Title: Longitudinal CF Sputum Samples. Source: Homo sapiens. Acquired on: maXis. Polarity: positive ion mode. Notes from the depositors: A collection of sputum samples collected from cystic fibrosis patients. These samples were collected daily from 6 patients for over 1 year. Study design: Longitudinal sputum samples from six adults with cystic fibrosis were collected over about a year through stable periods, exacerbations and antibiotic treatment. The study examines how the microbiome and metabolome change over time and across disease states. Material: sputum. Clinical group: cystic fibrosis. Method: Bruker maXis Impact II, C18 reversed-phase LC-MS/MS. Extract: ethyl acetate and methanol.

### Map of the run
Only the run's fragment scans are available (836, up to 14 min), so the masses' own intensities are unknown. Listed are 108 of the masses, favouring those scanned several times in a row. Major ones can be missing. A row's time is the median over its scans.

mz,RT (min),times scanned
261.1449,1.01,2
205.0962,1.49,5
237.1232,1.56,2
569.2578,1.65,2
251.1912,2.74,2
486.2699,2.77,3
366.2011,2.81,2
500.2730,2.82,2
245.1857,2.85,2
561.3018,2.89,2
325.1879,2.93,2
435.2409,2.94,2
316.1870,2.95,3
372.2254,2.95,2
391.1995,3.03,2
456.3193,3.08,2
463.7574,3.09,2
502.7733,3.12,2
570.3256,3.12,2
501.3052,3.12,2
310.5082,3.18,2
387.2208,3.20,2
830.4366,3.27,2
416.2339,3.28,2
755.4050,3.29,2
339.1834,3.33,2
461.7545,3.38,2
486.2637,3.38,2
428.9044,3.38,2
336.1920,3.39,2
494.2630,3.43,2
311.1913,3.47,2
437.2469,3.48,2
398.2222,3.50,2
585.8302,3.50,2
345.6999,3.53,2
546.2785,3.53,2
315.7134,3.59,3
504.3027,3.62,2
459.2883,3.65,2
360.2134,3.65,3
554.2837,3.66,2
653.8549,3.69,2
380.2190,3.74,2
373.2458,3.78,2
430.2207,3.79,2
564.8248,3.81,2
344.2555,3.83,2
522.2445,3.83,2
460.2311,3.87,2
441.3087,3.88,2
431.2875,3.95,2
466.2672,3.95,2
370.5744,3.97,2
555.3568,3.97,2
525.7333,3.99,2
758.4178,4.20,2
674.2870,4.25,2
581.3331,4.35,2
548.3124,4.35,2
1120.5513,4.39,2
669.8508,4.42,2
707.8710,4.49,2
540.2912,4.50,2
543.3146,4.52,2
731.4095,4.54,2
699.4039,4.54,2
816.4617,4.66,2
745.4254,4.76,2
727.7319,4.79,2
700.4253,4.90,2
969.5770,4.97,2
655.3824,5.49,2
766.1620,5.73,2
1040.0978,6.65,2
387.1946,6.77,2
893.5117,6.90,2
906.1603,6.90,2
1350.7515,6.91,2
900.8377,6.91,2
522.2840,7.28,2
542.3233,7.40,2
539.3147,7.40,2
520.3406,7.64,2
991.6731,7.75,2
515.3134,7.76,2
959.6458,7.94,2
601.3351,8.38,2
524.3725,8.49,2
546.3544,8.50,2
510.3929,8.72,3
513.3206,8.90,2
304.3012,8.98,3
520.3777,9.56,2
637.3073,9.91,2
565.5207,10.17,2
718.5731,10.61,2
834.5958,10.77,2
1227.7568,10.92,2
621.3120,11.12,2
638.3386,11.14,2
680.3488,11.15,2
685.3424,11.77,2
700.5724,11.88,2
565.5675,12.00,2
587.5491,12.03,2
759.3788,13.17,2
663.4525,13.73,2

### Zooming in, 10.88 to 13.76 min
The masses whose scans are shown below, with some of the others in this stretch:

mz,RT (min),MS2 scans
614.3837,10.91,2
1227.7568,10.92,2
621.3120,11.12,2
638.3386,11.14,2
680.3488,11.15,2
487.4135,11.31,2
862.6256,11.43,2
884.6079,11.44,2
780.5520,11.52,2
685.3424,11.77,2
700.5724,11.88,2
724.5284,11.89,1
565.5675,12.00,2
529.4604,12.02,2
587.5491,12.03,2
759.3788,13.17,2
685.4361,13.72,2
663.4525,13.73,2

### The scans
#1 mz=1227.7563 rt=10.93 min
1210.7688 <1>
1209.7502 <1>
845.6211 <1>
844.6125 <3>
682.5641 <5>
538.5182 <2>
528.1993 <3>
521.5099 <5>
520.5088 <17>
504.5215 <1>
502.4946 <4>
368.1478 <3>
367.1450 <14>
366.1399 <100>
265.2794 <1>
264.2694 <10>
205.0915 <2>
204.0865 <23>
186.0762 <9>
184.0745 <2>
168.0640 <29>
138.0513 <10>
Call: [M+H]+ of C60H110N2O23; a weak lead is CCCCCCCCCCCCCC=CC(O)C(COC1OC(CO)C(OC2OC(CO)C(OC3OC(CO)C(O)C(O)C3NC(C)=O)C(OC3OC(CO)C(O)C(O)C3O)C2O)C(O)C1O)NC(=O)CCCCCCCCCCCCCCC or something close to it.
Peak assignments: 168.0640: C8H10NO3+ | 186.0762: C8H12NO4+ | 204.0865: C8H14NO5+ | 264.2694: C18H34N+ | 366.1399: C14H24NO10+

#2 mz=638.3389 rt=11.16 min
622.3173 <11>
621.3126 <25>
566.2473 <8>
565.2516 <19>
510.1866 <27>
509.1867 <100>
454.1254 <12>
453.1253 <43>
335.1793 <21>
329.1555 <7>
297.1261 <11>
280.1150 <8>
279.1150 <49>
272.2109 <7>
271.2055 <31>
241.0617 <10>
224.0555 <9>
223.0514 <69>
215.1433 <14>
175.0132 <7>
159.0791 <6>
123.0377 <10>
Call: [M+NH4]+ of C33H50O7P2; best candidate, uncertain: CC(C)(C)c1ccc(OP2OCC3(CO2)COP(=O)(Oc2ccc(C(C)(C)C)cc2C(C)(C)C)OC3)c(C(C)(C)C)c1.
Possible structures for C33H50O7P2 [M+NH4]+ (probability): CC(C)(C)c1ccc(OP2OCC3(CO2)COP(=O)(Oc2ccc(C(C)(C)C)cc2C(C)(C)C)OC3)c(C(C)(C)C)c1 52% | not listed 48%
Peak assignments: 159.0791: C11H11O+ | 223.0514: C11H12O3P+ | 241.0617: C11H14O4P+ | 271.2055: C19H27O+ | 335.1793: C26H23+ | 509.1867: C25H35O7P2+ | 621.3126: C33H51O7P2+ loss of NH3

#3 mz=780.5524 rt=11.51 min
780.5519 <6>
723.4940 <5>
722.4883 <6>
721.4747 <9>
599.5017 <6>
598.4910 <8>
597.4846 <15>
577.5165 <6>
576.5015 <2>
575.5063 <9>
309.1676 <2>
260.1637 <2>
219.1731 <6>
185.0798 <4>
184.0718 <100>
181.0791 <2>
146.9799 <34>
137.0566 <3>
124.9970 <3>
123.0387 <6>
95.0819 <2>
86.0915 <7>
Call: Best ion formula, uncertain: C42H80NNaO8P+. Class: Glycerophospholipids.
Peak assignments: 219.1731: C15H23O+ | 721.4747: C39H71NaO8P+ loss of C3H9N | 723.4940: C39H73NaO8P+ loss of C3H7N | 780.5519: C42H80NNaO8P+ (precursor)

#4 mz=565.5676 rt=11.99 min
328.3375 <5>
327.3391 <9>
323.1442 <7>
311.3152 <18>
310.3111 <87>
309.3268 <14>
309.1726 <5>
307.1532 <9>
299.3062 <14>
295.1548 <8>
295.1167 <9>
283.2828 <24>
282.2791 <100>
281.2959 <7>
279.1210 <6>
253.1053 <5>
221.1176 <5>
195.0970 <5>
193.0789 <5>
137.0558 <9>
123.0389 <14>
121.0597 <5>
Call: [M+H]+ of C36H72N2O2; a weak lead is N-[2-(hexadecanoylamino)ethyl]octadecanamide, CCCCCCCCCCCCCCCCCC(=O)NCCNC(=O)CCCCCCCCCCCCCCC or something close to it.
Possible structures for C36H72N2O2 [M+H]+ (probability): N-[2-(hexadecanoylamino)ethyl]octadecanamide, CCCCCCCCCCCCCCCCCC(=O)NCCNC(=O)CCCCCCCCCCCCCCC 43% | not listed 57%
Peak assignments: 281.2959: C18H37N2+ | 282.2791: C18H36NO+ | 299.3062: C18H39N2O+ | 309.3268: C20H41N2+ | 310.3111: C20H40NO+

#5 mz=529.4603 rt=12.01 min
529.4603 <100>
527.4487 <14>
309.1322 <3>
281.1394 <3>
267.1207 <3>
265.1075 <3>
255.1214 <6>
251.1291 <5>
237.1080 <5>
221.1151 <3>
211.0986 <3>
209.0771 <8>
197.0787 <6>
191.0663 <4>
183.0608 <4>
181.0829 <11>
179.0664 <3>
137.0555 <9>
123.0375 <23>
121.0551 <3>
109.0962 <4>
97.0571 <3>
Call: Best ion formula, uncertain: C33H62NaO3+. This ion alone may not settle the call.

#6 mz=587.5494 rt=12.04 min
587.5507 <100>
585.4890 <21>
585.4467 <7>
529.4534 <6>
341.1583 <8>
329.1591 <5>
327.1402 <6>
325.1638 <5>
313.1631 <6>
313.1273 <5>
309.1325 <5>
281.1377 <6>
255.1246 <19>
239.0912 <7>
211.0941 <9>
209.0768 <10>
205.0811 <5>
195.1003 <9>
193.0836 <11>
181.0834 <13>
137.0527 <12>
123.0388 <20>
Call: Appears at about the same time as scan 4, and together they fit one molecule, C36H72N2O2, as [M+H]+ there and [M+Na]+ here. That would make the ion C36H72N2NaO2+.

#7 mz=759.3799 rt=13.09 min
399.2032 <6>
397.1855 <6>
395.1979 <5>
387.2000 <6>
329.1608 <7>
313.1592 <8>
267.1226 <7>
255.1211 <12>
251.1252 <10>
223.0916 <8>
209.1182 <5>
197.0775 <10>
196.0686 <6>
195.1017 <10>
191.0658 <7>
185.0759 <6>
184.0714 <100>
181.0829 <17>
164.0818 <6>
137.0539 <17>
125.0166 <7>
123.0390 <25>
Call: Formula C40H48F2N8O5 ([M+H]+), rings plus double bonds: 20. No structure assigned.
Peak assignments: 123.0390: C2H7N2O4+ | 125.0166: C2H3F2N2O2+

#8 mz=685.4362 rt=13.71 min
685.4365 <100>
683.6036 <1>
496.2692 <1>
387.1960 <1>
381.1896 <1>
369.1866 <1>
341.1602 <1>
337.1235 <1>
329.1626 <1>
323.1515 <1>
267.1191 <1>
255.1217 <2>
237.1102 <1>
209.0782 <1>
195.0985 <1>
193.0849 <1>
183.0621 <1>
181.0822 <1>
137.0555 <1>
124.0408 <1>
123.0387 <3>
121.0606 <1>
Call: Best ion formula, uncertain: C42H63NaO4P+. This ion alone may not settle the call.

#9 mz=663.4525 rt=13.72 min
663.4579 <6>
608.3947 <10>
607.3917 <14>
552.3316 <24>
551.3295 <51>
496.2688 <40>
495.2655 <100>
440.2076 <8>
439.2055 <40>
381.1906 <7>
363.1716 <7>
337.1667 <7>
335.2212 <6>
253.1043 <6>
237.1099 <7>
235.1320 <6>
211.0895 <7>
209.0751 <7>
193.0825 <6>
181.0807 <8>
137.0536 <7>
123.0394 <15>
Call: Tentative: Tris(2,4-di-tert-butylphenyl)phosphate (C42H63O4P, [M+H]+), CC(C)(C)c1ccc(OP(=O)(Oc2ccc(C(C)(C)C)cc2C(C)(C)C)Oc2ccc(C(C)(C)C)cc2C(C)(C)C)c(C(C)(C)C)c1, or a close isomer.
Peak assignments: 439.2055: C26H32O4P+ | 495.2655: C30H40O4P+ | 551.3295: C34H48O4P+ | 607.3917: C38H56O4P+ loss of C4H8 | 663.4579: C42H64O4P+ (precursor)

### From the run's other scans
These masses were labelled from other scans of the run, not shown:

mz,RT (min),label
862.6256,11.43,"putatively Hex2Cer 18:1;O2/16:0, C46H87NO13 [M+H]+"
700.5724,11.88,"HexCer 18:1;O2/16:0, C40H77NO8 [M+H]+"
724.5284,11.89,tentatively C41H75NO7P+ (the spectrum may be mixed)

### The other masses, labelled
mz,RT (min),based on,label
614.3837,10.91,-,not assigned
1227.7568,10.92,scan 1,"tentatively CCCCCCCCCCCCCC=CC(O)C(COC1OC(CO)C(OC2OC(CO)C(OC3OC(CO)C(O)C(O)C3NC(C)=O)C(OC3OC(CO)C(O)C(O)C3O)C2O)C(O)C1O)NC(=O)CCCCCCCCCCCCCCC or an isomer, C60H110N2O23 [M+H]+"
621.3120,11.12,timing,"probably [M+H]+ of the molecule that gives 638.3386 (C33H50O7P2), usually a lab contaminant"
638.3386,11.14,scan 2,"tentatively CC(C)(C)c1ccc(OP2OCC3(CO2)COP(=O)(Oc2ccc(C(C)(C)C)cc2C(C)(C)C)OC3)c(C(C)(C)C)c1, C33H50O7P2 [M+NH4]+, usually a lab contaminant"
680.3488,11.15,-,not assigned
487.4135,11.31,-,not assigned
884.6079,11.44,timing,probably [M+Na]+ of the molecule that gives 862.6256 (putatively Hex2Cer 18:1;O2/16:0)
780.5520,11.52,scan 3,tentatively C42H80NNaO8P+
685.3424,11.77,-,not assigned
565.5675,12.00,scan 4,"tentatively N-[2-(hexadecanoylamino)ethyl]octadecanamide or an isomer, C36H72N2O2 [M+H]+, usually a lab contaminant"
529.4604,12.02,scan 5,tentatively C33H62NaO3+
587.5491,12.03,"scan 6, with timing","probably [M+Na]+ of the molecule that gives 565.5675 (tentatively N-[2-(hexadecanoylamino)ethyl]octadecanamide or an isomer), usually a lab contaminant"
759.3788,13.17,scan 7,probably C40H48F2N8O5 [M+H]+
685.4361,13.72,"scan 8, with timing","probably [M+Na]+ of the molecule that gives 663.4525 (tentatively Tris(2,4-di-tert-butylphenyl)phosphate or an isomer), usually a lab contaminant"
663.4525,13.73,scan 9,"tentatively Tris(2,4-di-tert-butylphenyl)phosphate or an isomer, C42H63O4P [M+H]+, usually a lab contaminant"

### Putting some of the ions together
- At 11.14 min, 2 masses probably come from one molecule, tentatively CC(C)(C)c1ccc(OP2OCC3(CO2)COP(=O)(Oc2ccc(C(C)(C)C)cc2C(C)(C)C)OC3)c(C(C)(C)C)c1 (C33H50O7P2), usually a lab contaminant: 638.3386 [M+NH4]+ and 621.3120 [M+H]+.
- At 11.43 min, 2 masses probably come from one molecule, putatively Hex2Cer 18:1;O2/16:0 (C46H87NO13): 862.6256 [M+H]+ and 884.6079 [M+Na]+.
- At 12.00 min, 2 masses probably come from one molecule, tentatively N-[2-(hexadecanoylamino)ethyl]octadecanamide or an isomer (C36H72N2O2), usually a lab contaminant: 565.5675 [M+H]+ and 587.5491 [M+Na]+.
- At 13.73 min, 2 masses probably come from one molecule, tentatively Tris(2,4-di-tert-butylphenyl)phosphate or an isomer (C42H63O4P), usually a lab contaminant: 663.4525 [M+H]+ and 685.4361 [M+Na]+.